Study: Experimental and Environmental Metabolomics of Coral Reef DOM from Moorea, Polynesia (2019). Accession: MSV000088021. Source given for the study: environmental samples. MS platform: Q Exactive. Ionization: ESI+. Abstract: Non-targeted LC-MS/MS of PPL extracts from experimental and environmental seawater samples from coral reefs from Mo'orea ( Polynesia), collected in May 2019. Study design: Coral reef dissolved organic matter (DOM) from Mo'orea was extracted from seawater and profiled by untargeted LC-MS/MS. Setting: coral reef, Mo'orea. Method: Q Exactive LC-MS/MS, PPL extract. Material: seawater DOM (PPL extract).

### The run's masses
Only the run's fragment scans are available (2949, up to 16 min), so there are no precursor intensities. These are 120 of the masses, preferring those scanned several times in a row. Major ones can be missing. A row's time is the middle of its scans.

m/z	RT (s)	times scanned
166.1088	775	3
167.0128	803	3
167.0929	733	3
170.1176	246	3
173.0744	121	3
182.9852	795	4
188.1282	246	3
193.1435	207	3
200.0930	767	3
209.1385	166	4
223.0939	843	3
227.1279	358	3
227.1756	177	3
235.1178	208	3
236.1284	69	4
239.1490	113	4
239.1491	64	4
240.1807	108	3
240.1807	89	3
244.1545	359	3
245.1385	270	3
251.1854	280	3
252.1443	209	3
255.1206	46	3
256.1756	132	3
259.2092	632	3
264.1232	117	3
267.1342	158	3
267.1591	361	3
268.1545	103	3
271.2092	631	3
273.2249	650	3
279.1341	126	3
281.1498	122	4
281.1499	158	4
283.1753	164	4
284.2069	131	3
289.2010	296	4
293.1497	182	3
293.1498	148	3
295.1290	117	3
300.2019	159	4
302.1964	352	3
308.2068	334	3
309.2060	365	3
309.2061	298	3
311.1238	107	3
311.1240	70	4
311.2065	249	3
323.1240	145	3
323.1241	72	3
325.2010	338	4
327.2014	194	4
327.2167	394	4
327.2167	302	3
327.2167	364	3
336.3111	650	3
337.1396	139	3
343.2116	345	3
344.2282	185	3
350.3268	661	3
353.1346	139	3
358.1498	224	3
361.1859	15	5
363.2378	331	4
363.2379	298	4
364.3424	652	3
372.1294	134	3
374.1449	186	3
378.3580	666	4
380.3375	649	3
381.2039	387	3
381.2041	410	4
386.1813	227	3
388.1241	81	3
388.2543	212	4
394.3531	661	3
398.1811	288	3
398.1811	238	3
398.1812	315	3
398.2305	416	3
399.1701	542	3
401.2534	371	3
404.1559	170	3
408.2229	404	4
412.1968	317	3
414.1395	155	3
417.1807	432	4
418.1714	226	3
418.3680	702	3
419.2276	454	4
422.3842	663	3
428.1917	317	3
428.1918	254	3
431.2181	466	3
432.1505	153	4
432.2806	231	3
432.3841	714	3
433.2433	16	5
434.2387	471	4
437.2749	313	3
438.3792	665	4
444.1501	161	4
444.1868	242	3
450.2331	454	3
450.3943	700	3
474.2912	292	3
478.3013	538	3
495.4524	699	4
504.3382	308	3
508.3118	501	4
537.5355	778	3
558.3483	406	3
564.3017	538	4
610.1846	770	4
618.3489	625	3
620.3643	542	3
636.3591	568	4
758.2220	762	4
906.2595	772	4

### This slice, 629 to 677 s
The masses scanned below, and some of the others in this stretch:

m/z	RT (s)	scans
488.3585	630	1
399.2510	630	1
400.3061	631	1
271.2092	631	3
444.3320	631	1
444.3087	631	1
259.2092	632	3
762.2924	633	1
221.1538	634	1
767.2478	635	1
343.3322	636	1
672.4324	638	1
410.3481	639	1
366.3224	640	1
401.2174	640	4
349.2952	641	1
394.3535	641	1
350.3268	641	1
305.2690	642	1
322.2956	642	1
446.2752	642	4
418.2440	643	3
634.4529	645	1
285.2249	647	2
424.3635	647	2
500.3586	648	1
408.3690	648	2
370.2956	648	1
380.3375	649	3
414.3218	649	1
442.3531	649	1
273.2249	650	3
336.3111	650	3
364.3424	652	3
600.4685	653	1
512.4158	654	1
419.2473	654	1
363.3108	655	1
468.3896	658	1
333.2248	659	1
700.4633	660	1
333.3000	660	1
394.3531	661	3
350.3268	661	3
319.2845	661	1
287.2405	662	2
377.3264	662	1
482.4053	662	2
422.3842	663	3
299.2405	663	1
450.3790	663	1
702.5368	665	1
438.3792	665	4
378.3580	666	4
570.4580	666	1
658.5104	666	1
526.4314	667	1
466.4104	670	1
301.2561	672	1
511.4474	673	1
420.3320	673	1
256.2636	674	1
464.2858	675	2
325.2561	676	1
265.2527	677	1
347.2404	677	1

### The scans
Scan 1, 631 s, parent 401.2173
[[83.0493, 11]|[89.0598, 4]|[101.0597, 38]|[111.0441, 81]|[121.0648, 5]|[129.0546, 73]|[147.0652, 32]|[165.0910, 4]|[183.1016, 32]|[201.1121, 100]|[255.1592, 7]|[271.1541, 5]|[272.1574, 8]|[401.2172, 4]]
Ion formula C20H33O8+; adduct and structure open. Confidence 1.00. Class: Carboxylic acids and derivatives.
Fragment ions:
- 83.0493: C5H7O+
- 89.0598: C4H9O2+
- 101.0597: C5H9O2+
- 111.0441: C6H7O2+
- 121.0648: C8H9O+
- 147.0652: C6H11O4+
- 165.0910: C10H13O2+
- 183.1016: C10H15O3+
- 201.1121: C10H17O4+
- 255.1592: C14H23O4+
- 271.1541: C14H23O5+
- 401.2172: C20H33O8+ precursor

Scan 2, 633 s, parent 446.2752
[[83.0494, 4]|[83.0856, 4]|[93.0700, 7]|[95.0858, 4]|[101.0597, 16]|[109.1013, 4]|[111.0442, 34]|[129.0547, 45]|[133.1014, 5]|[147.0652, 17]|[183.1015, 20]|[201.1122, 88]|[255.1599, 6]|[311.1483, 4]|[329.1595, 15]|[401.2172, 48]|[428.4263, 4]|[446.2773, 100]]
Best ion formula, uncertain: C22H40NO8+. Confidence 0.72.
Fragment ions:
- 83.0494: C5H7O+
- 83.0856: C6H11+
- 93.0700: C7H9+
- 95.0858: C7H11+
- 101.0597: C5H9O2+
- 109.1013: C8H13+
- 111.0442: C6H7O2+
- 133.1014: C10H13+
- 147.0652: C6H11O4+
- 183.1015: C10H15O3+
- 201.1122: C10H17O4+
- 255.1599: C14H23O4+
- 329.1595: C16H25O7+
- 401.2172: C20H33O8+ (C2H7N lost)
- 446.2773: C22H40NO8+ precursor

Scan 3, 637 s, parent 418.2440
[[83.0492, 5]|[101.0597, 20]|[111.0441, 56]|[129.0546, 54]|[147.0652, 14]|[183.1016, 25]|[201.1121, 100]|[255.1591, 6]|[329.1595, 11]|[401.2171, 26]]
[M+NH4]+ of C20H32O8. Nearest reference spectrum (AA-BD)2 cylic, O=C1CCCCC(=O)OCCCCOC(=O)CCCCC(=O)OCCCCO1; the fit is partial, so an isomer is as likely.
Fragment ions:
- 83.0492: C5H7O+
- 101.0597: C5H9O2+
- 111.0441: C6H7O2+
- 147.0652: C6H11O4+
- 183.1016: C10H15O3+
- 201.1121: C10H17O4+
- 255.1591: C14H23O4+
- 401.2171: C20H33O8+ (NH3 lost)

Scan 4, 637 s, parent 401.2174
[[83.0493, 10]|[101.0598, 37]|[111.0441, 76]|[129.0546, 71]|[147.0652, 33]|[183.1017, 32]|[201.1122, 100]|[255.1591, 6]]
Ion formula C20H33O8+; adduct and structure open. Confidence 1.00. Class: Carboxylic acids and derivatives.
Fragment ions:
- 83.0493: C5H7O+
- 101.0598: C5H9O2+
- 111.0441: C6H7O2+
- 147.0652: C6H11O4+
- 183.1017: C10H15O3+
- 201.1122: C10H17O4+
- 255.1591: C14H23O4+

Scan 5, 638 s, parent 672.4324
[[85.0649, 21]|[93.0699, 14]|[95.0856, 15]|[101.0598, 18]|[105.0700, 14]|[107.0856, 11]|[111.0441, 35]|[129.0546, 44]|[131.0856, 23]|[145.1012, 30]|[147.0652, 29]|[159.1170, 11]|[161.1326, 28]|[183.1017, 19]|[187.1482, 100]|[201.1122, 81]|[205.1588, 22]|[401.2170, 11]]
Best ion formula, uncertain: C35H62NO11+. Confidence 0.81.
Fragment ions:
- 85.0649: C5H9O+
- 93.0699: C7H9+
- 95.0856: C7H11+
- 101.0598: C5H9O2+
- 105.0700: C8H9+
- 107.0856: C8H11+
- 111.0441: C6H7O2+
- 131.0856: C10H11+
- 145.1012: C11H13+
- 147.0652: C6H11O4+
- 159.1170: C12H15+
- 161.1326: C12H17+
- 183.1017: C10H15O3+
- 187.1482: C14H19+
- 201.1122: C10H17O4+
- 205.1588: C14H21O+
- 401.2170: C20H33O8+

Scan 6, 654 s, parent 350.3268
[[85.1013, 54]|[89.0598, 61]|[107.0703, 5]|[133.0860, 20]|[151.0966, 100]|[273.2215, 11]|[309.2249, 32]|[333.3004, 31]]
[M+NH4]+ of C19H40O4; a weak lead is 2-[2-(2-tridecoxyethoxy)ethoxy]ethanol, CCCCCCCCCCCCCOCCOCCOCCO or something close to it. Confidence 0.56. Class: Organooxygen compounds.
Fragment ions:
- 85.1013: C6H13+
- 107.0703: C4H11O3+
- 151.0966: C6H15O4+
- 333.3004: C19H41O4+ (NH3 lost)

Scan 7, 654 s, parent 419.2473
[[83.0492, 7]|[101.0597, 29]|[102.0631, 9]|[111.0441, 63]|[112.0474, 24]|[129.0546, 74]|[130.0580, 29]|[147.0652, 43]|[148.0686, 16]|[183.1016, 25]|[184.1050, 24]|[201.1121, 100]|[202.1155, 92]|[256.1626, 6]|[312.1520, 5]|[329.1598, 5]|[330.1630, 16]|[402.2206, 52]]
Reads as magnesium adduct ion (MgC17H37N3O7+). Confidence 0.51.

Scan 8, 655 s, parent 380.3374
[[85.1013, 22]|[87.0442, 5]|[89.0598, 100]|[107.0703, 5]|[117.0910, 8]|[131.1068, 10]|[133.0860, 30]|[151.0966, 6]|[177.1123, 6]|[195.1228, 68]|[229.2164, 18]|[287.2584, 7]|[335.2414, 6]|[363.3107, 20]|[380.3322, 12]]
[M+NH4]+ of C20H42O5; probably 3,6,9,12-Tetraoxatetracosan-1-ol, CCCCCCCCCCCCOCCOCCOCCOCCO or a near isomer. Confidence 0.81. Class: Organooxygen compounds.
Fragment ions:
- 85.1013: C6H13+
- 87.0442: C4H7O2+
- 107.0703: C4H11O3+
- 117.0910: C6H13O2+
- 131.1068: C7H15O2+
- 151.0966: C6H15O4+
- 195.1228: C8H19O5+
- 287.2584: C17H35O3+
- 363.3107: C20H43O5+ (NH3 lost)

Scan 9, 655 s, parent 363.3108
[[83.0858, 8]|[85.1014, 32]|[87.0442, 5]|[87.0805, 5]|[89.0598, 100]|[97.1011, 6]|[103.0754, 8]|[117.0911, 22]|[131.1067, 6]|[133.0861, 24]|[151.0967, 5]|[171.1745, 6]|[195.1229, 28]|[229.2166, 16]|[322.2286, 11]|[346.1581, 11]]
[M+H]+ of C20H42O5; a weak lead is 3,6,9,12-Tetraoxatetracosan-1-ol, CCCCCCCCCCCCOCCOCCOCCOCCO or something close to it. Confidence 0.56. Class: Organooxygen compounds.
Fragment ions:
- 83.0858: C6H11+
- 85.1014: C6H13+
- 87.0442: C4H7O2+
- 87.0805: C5H11O+
- 97.1011: C7H13+
- 103.0754: C5H11O2+
- 117.0911: C6H13O2+
- 131.1067: C7H15O2+
- 151.0967: C6H15O4+
- 171.1745: C11H23O+
- 195.1229: C8H19O5+
- 229.2166: C14H29O2+
Chance of each structure for C20H42O5 [M+H]+:
- 3,6,9,12-Tetraoxatetracosan-1-ol, CCCCCCCCCCCCOCCOCCOCCOCCO, p=0.29
- 2-[2-[2-[2-(3-methylundecoxy)ethoxy]ethoxy]ethoxy]ethanol, CCCCCCCCC(C)CCOCCOCCOCCOCCO, p=0.03
- something else, p=0.68

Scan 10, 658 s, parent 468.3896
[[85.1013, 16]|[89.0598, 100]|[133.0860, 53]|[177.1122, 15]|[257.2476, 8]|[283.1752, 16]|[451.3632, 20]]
Ion C24H54NO7+, likely [M+NH4]+ of C24H50O7; structure open. Confidence 0.82. Class: Organooxygen compounds.
Fragment ions:
- 85.1013: C6H13+
- 257.2476: C16H33O2+
- 283.1752: C12H27O7+
- 451.3632: C24H51O7+ (NH3 lost)
Chance of each structure for C24H50O7 [M+NH4]+:
- Hexaethylene glycol monododecyl ether, CCCCCCCCCCCCOCCOCCOCCOCCOCCOCCO, p=0.38
- CCCCCCCCCCC(C)OCCOCCOCCOCCOCCOCCO (in silico), p=0.05
- something else, p=0.57

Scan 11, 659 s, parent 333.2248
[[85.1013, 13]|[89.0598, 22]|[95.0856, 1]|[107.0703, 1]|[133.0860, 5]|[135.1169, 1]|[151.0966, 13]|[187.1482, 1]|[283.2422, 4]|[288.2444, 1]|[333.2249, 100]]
Low-mass fragments fit 151.0966 C6H15O4+, 133.0860 C6H13O3+, 107.0703 C4H11O3+, 89.0598 C4H9O2+, 85.1013 C6H13+. Commonly read as 133.0860 (polyethylene glycol unit), 89.0598 (polyethylene glycol unit), though other structures fit.

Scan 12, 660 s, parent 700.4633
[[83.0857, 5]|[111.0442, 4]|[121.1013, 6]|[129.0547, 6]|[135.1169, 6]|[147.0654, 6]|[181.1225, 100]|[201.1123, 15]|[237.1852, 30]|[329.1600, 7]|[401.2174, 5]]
Ion C37H66NO11+, likely [M+NH4]+ of C37H62O11; structure open. Confidence 0.77.
Fragment ions:
- 83.0857: C6H11+
- 111.0442: C6H7O2+
- 121.1013: C9H13+
- 135.1169: C10H15+
- 147.0654: C6H11O4+
- 181.1225: C11H17O2+
- 201.1123: C10H17O4+
- 237.1852: C15H25O2+
- 329.1600: C16H25O7+
- 401.2174: C20H33O8+

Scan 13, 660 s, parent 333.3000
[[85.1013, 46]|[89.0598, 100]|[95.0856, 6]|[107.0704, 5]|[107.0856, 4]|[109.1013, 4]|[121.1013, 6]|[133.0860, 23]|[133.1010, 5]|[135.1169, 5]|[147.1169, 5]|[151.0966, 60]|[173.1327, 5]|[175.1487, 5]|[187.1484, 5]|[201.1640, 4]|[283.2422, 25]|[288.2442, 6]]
Elutes with scan 6, and together they fit one molecule, C19H40O4, as [M+NH4]+ there and [M+H]+ here. [M+H]+ of C19H40O4; a weak lead is 2-[2-(2-tridecoxyethoxy)ethoxy]ethanol, CCCCCCCCCCCCCOCCOCCOCCO or something close to it. Confidence 0.51. Class: Organooxygen compounds.
Fragment ions:
- 85.1013: C6H13+
- 95.0856: C7H11+
- 107.0704: C4H11O3+
- 107.0856: C8H11+
- 109.1013: C8H13+
- 121.1013: C9H13+
- 133.1010: C10H13+
- 135.1169: C10H15+
- 147.1169: C11H15+
- 151.0966: C6H15O4+
- 175.1487: C13H19+
Chance of each structure for C19H40O4 [M+H]+:
- 2-[2-(2-tridecoxyethoxy)ethoxy]ethanol, CCCCCCCCCCCCCOCCOCCOCCO, p=0.18
- something else, p=0.82

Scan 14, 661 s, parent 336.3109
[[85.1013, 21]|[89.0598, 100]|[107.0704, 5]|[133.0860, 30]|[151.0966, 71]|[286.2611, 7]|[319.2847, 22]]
[M+NH4]+ of C18H38O4; probably Triethylene Glycol Monododecyl Ether, CCCCCCCCCCCCOCCOCCOCCO or a near isomer. Confidence 0.71. Class: Organooxygen compounds.
Fragment ions:
- 85.1013: C6H13+
- 107.0704: C4H11O3+
- 151.0966: C6H15O4+
- 319.2847: C18H39O4+ (NH3 lost)

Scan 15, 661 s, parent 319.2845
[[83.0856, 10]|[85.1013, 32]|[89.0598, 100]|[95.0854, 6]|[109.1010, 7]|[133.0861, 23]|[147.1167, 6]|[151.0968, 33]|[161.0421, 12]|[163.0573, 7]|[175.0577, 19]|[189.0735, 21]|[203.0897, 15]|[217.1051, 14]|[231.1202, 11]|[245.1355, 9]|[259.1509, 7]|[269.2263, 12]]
Ion C18H39O4+, likely [M+H]+ of C18H38O4; structure open. Confidence 0.83. Class: Organooxygen compounds.
Fragment ions:
- 83.0856: C6H11+
- 85.1013: C6H13+
- 95.0854: C7H11+
- 109.1010: C8H13+
- 147.1167: C11H15+
- 151.0968: C6H15O4+
Chance of each structure for C18H38O4 [M+H]+:
- Triethylene Glycol Monododecyl Ether, CCCCCCCCCCCCOCCOCCOCCO, p=0.14
- 2-[2-[2-(5-methylundecoxy)ethoxy]ethoxy]ethanol, CCCCCCC(C)CCCCOCCOCCOCCO, p=0.03
- something else, p=0.83

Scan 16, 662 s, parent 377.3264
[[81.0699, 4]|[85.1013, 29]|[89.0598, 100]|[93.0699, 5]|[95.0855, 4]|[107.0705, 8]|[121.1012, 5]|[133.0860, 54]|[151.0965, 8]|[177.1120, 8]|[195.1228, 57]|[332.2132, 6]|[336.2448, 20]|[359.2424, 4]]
[M+H]+ of C21H44O5; a weak lead is 2-[2-[2-(2-tridecoxyethoxy)ethoxy]ethoxy]ethanol, CCCCCCCCCCCCCOCCOCCOCCOCCO or something close to it. Confidence 0.61. Class: Organooxygen compounds.
Fragment ions:
- 81.0699: C6H9+
- 85.1013: C6H13+
- 93.0699: C7H9+
- 95.0855: C7H11+
- 107.0705: C4H11O3+
- 121.1012: C9H13+
- 151.0965: C6H15O4+
- 195.1228: C8H19O5+

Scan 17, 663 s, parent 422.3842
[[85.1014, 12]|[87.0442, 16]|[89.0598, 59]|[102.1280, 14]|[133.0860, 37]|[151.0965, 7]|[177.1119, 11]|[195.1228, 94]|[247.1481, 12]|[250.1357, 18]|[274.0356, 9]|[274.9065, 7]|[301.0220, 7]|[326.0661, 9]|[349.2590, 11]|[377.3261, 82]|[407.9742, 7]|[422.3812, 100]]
Precursor loses C2H7N to 377.3261. Low-mass fragments fit 151.0965 C6H15O4+, 133.0860 C6H13O3+, 102.1280 C6H16N+, 89.0598 C4H9O2+, 87.0442 C4H7O2+, 85.1014 C6H13+. Commonly read as 133.0860 (polyethylene glycol unit), 89.0598 (polyethylene glycol unit), though other structures fit.

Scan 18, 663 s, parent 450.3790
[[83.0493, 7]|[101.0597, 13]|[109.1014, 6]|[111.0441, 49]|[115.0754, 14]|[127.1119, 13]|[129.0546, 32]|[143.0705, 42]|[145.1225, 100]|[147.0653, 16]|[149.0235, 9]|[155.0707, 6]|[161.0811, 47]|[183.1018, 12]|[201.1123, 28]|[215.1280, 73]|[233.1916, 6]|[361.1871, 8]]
Best ion formula, uncertain: C24H52NO6+. A better scan would help confirm this. Confidence 0.72.
Fragment ions:
- 83.0493: C5H7O+
- 101.0597: C5H9O2+
- 109.1014: C8H13+
- 111.0441: C6H7O2+
- 115.0754: C6H11O2+
- 127.1119: C8H15O+
- 143.0705: C7H11O3+
- 145.1225: C8H17O2+
- 147.0653: C6H11O4+
- 155.0707: C8H11O3+
- 161.0811: C7H13O4+
- 183.1018: C10H15O3+
- 201.1123: C10H17O4+
- 215.1280: C11H19O4+

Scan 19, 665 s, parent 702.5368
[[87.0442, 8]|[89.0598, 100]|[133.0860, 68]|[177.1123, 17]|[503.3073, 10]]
Best ion formula, uncertain: C35H76NO12+. Confidence 0.58.
Fragment ions:
- 87.0442: C4H7O2+
- 89.0598: C4H9O2+
- 133.0860: C6H13O3+
- 177.1123: C8H17O4+
- 503.3073: C22H47O12+
Chance of each structure for C35H72O12 [M+NH4]+:
- CCCCCCCCCCCCCOCCOCCOCCOCCOCCOCCOCCOCCOCCOCCOCCO, p=0.41
- something else, p=0.59

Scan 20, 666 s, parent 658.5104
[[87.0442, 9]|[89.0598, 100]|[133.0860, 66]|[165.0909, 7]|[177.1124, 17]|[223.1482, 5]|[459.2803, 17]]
Ion C33H72NO11+, likely [M+NH4]+ of C33H68O11; structure open. Confidence 0.77. Class: Organooxygen compounds.
Fragment ions:
- 87.0442: C4H7O2+
- 89.0598: C4H9O2+
- 133.0860: C6H13O3+
- 165.0909: C10H13O2+
- 177.1124: C8H17O4+
- 223.1482: C17H19+
- 459.2803: C20H43O11+
Chance of each structure for C33H68O11 [M+NH4]+:
- C13-Alcohol-10-ethoxylate, CCCCCCCCCCCCCOCCOCCOCCOCCOCCOCCOCCOCCOCCOCCO, p=0.23
- CCCCCCCCCCCC(C)OCCOCCOCCOCCOCCOCCOCCOCCOCCOCCO, p=0.20
- CC(C)CCCCCCCCCCOCCOCCOCCOCCOCCOCCOCCOCCOCCOCCO, p=0.05
- something else, p=0.52

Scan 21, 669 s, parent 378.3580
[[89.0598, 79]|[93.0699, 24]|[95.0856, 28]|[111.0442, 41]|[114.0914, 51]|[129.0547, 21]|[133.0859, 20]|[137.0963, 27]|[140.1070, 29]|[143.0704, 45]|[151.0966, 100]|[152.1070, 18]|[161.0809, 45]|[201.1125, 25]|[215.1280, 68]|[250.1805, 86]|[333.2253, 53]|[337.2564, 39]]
Ion formula C21H48NO4+; adduct and structure open.

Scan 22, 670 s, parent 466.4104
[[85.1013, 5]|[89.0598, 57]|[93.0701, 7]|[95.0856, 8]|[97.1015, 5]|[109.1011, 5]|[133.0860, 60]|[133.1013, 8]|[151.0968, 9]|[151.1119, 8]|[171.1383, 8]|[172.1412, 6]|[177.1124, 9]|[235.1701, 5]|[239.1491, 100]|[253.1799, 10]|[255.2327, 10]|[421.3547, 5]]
Ion C25H56NO6+, likely [M+NH4]+ of C25H52O6; structure open. Confidence 0.86.
Fragment ions:
- 85.1013: C6H13+
- 93.0701: C7H9+
- 95.0856: C7H11+
- 97.1015: C7H13+
- 109.1011: C8H13+
- 133.1013: C10H13+
- 151.0968: C6H15O4+
- 151.1119: C10H15O+
- 171.1383: C10H19O2+
- 235.1701: C15H23O2+
- 239.1491: C10H23O6+
- 253.1799: C15H25O3+
- 255.2327: C16H31O2+
Chance of each structure for C25H52O6 [M+NH4]+:
- CCCCCCCCCCCCCCCOCCOCCOCCOCCOCCO, p=0.22
- CCCCCCCCCCCCCC(C)OCCOCCOCCOCCOCCO (in silico), p=0.04
- something else, p=0.74

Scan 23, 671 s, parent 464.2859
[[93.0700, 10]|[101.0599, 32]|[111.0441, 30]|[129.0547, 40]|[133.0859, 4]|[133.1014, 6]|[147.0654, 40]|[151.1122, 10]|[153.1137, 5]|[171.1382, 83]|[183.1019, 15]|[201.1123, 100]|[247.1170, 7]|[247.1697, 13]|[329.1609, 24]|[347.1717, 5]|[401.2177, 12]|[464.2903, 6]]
Ion C22H42NO9+, likely [M+NH4]+ of C22H38O9; structure open. Confidence 0.79.
Fragment ions:
- 93.0700: C7H9+
- 101.0599: C5H9O2+
- 111.0441: C6H7O2+
- 133.0859: C6H13O3+
- 133.1014: C10H13+
- 147.0654: C6H11O4+
- 151.1122: C10H15O+
- 171.1382: C10H19O2+
- 183.1019: C10H15O3+
- 201.1123: C10H17O4+
- 247.1170: C11H19O6+
- 247.1697: C16H23O2+
- 401.2177: C20H33O8+
- 464.2903: C22H42NO9+ precursor

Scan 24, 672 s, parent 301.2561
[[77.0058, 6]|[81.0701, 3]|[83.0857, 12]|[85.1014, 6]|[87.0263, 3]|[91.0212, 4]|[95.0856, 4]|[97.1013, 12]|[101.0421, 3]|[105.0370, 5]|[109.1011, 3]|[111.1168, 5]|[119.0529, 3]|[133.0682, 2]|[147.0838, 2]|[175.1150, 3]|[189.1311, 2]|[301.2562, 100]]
Ion C18H37OS+, likely [M+H]+ of C18H36OS; structure open. Confidence 0.76.
Fragment ions:
- 77.0058: C2H5OS+
- 81.0701: C6H9+
- 83.0857: C6H11+
- 85.1014: C6H13+
- 87.0263: C4H7S+
- 91.0212: C3H7OS+
- 95.0856: C7H11+
- 97.1013: C7H13+
- 101.0421: C5H9S+
- 105.0370: C4H9OS+
- 109.1011: C8H13+
- 111.1168: C8H15+
- 119.0529: C5H11OS+
- 133.0682: C6H13OS+
- 147.0838: C7H15OS+
- 175.1150: C9H19OS+
- 189.1311: C10H21OS+
- 301.2562: C18H37OS+ precursor

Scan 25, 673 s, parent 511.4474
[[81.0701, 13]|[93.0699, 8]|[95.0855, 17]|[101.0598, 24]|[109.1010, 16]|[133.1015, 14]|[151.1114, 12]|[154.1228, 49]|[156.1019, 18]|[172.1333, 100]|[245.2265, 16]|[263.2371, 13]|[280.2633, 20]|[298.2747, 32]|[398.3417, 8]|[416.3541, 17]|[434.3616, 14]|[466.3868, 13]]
Best ion formula, uncertain: C30H59N2O4+. Confidence 0.82.
Fragment ions:
- 81.0701: C6H9+
- 93.0699: C7H9+
- 95.0855: C7H11+
- 101.0598: C5H9O2+
- 109.1010: C8H13+
- 133.1015: C10H13+
- 151.1114: C10H15O+
- 154.1228: C9H16NO+
- 156.1019: C8H14NO2+
- 172.1333: C9H18NO2+
- 245.2265: C18H29+
- 263.2371: C18H31O+
- 280.2633: C18H34NO+
- 298.2747: C18H36NO2+
- 398.3417: C27H44NO+

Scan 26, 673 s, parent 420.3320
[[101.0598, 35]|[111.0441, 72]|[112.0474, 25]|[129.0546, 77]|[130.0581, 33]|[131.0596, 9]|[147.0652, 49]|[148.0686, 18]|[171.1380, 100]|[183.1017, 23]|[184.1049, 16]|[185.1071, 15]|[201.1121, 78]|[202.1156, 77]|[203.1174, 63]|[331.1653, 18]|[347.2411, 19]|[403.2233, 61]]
Best ion formula, uncertain: C22H46NO6+. Confidence 0.85. Class: Fatty Acyls.
Fragment ions:
- 101.0598: C5H9O2+
- 111.0441: C6H7O2+
- 147.0652: C6H11O4+
- 171.1380: C10H19O2+
- 183.1017: C10H15O3+
- 201.1121: C10H17O4+
Chance of each structure for C22H42O6 [M+NH4]+:
- Span 40, CCCCCCCCCCCCCCCC(=O)OCC(O)C1OCC(O)C1O, p=0.08
- 6-[10-(2-butoxyethoxy)decoxy]-6-oxohexanoic acid, CCCCOCCOCCCCCCCCCCOC(=O)CCCCC(=O)O, p=0.03
- something else, p=0.89

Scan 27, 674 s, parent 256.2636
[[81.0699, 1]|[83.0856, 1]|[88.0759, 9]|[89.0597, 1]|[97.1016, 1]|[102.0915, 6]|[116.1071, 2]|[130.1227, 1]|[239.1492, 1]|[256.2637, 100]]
Formula C16H33NO, ion [M+H]+. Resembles Palmitamide (CCCCCCCCCCCCCCCC(N)=O) but not peak for peak; possibly an isomer. The spectrum does not place double bonds or branches. (Fatty Acyls).
Fragment ions:
- 81.0699: C6H9+
- 83.0856: C6H11+
- 88.0759: C4H10NO+
- 97.1016: C7H13+
- 102.0915: C5H12NO+
- 116.1071: C6H14NO+
- 130.1227: C7H16NO+
- 256.2637: C16H34NO+ precursor

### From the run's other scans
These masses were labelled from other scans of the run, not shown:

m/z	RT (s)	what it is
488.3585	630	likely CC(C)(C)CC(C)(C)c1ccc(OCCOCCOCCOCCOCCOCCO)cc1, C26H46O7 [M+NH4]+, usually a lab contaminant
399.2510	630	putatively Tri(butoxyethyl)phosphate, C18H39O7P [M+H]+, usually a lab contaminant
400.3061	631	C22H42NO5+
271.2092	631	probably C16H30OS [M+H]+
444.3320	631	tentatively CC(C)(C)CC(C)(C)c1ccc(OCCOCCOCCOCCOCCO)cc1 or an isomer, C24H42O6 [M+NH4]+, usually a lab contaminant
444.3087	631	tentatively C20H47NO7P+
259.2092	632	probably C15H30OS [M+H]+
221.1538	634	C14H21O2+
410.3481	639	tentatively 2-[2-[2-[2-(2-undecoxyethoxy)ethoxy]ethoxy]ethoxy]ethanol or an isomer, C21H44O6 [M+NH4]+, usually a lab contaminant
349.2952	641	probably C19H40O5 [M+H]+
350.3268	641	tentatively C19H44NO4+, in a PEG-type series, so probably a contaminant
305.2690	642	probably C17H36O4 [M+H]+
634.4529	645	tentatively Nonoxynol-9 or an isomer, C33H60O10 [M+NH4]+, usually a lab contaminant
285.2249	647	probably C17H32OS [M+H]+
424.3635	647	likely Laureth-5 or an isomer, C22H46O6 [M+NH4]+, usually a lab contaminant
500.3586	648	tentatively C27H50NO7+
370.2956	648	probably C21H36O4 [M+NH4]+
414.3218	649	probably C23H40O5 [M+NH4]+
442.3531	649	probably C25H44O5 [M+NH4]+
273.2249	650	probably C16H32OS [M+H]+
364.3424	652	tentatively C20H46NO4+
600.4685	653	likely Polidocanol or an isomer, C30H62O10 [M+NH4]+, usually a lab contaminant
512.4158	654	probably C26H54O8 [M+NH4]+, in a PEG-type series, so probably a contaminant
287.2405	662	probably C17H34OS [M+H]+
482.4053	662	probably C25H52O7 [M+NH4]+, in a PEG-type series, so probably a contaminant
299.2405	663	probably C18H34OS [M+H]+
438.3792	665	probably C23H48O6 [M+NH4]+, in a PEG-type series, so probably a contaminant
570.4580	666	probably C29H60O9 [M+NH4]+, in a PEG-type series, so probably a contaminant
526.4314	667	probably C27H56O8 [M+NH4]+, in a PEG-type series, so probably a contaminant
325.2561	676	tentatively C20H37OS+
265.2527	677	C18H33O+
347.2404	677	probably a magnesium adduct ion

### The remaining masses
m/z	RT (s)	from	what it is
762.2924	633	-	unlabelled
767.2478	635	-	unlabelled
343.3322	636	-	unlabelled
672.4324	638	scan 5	tentatively C35H62NO11+
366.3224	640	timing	probably [M+NH4]+ of the molecule that gives 349.2952 (C19H40O5)
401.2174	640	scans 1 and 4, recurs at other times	C20H33O8+ (perhaps background, or a peak's tail)
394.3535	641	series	likely a PEG-type polymer or detergent, one of a series 44.026 Da apart in neutral mass
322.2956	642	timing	probably [M+NH4]+ of the molecule that gives 305.2690 (C17H36O4)
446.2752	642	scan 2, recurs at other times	tentatively C22H40NO8+ (perhaps background, or a peak's tail)
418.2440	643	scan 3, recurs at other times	tentatively (AA-BD)2 cylic or an isomer, C20H32O8 [M+NH4]+, usually a lab contaminant (perhaps background, or a peak's tail)
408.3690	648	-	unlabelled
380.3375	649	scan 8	likely 3,6,9,12-Tetraoxatetracosan-1-ol or an isomer, C20H42O5 [M+NH4]+, usually a lab contaminant
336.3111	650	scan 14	likely Triethylene Glycol Monododecyl Ether or an isomer, C18H38O4 [M+NH4]+, usually a lab contaminant
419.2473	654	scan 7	probably a magnesium adduct ion
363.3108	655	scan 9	tentatively 3,6,9,12-Tetraoxatetracosan-1-ol or an isomer, C20H42O5 [M+H]+, usually a lab contaminant
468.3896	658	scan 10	probably C24H50O7 [M+NH4]+, in a PEG-type series, so probably a contaminant
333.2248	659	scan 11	unlabelled
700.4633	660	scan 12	probably C37H62O11 [M+NH4]+
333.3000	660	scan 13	tentatively 2-[2-(2-tridecoxyethoxy)ethoxy]ethanol or an isomer, C19H40O4 [M+H]+, usually a lab contaminant
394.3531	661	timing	probably [M+NH4]+ of the molecule that gives 377.3264 (C21H44O5), usually a lab contaminant
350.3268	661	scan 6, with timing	probably [M+NH4]+ of the molecule that gives 333.3000 (tentatively 2-[2-(2-tridecoxyethoxy)ethoxy]ethanol or an isomer), usually a lab contaminant
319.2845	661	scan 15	probably C18H38O4 [M+H]+
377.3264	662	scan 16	tentatively 2-[2-[2-(2-tridecoxyethoxy)ethoxy]ethoxy]ethanol or an isomer, C21H44O5 [M+H]+, usually a lab contaminant
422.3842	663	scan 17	unlabelled
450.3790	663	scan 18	tentatively C24H52NO6+
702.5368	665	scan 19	tentatively C35H76NO12+
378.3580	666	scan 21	probably C21H48NO4+
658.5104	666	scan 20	probably C33H68O11 [M+NH4]+
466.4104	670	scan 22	probably C25H52O6 [M+NH4]+
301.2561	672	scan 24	probably C18H36OS [M+H]+
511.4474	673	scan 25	tentatively C30H59N2O4+
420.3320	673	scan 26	tentatively C22H46NO6+
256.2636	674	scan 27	tentatively Palmitamide or an isomer, C16H33NO [M+H]+, usually a lab contaminant
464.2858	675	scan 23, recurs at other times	probably C22H38O9 [M+NH4]+ (perhaps background, or a peak's tail)

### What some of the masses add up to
- At 641 s, 2 masses probably come from one molecule, C19H40O5: 349.2952 [M+H]+ and 366.3224 [M+NH4]+.
- At 642 s, 2 masses probably come from one molecule, C17H36O4: 305.2690 [M+H]+ and 322.2956 [M+NH4]+.
- At 660 s, 2 masses probably come from one molecule, tentatively 2-[2-(2-tridecoxyethoxy)ethoxy]ethanol or an isomer (C19H40O4), usually a lab contaminant: 333.3000 [M+H]+ and 350.3268 [M+NH4]+.
- At 662 s, 2 masses probably come from one molecule, tentatively 2-[2-[2-(2-tridecoxyethoxy)ethoxy]ethoxy]ethanol or an isomer (C21H44O5), usually a lab contaminant: 377.3264 [M+H]+ and 394.3531 [M+NH4]+.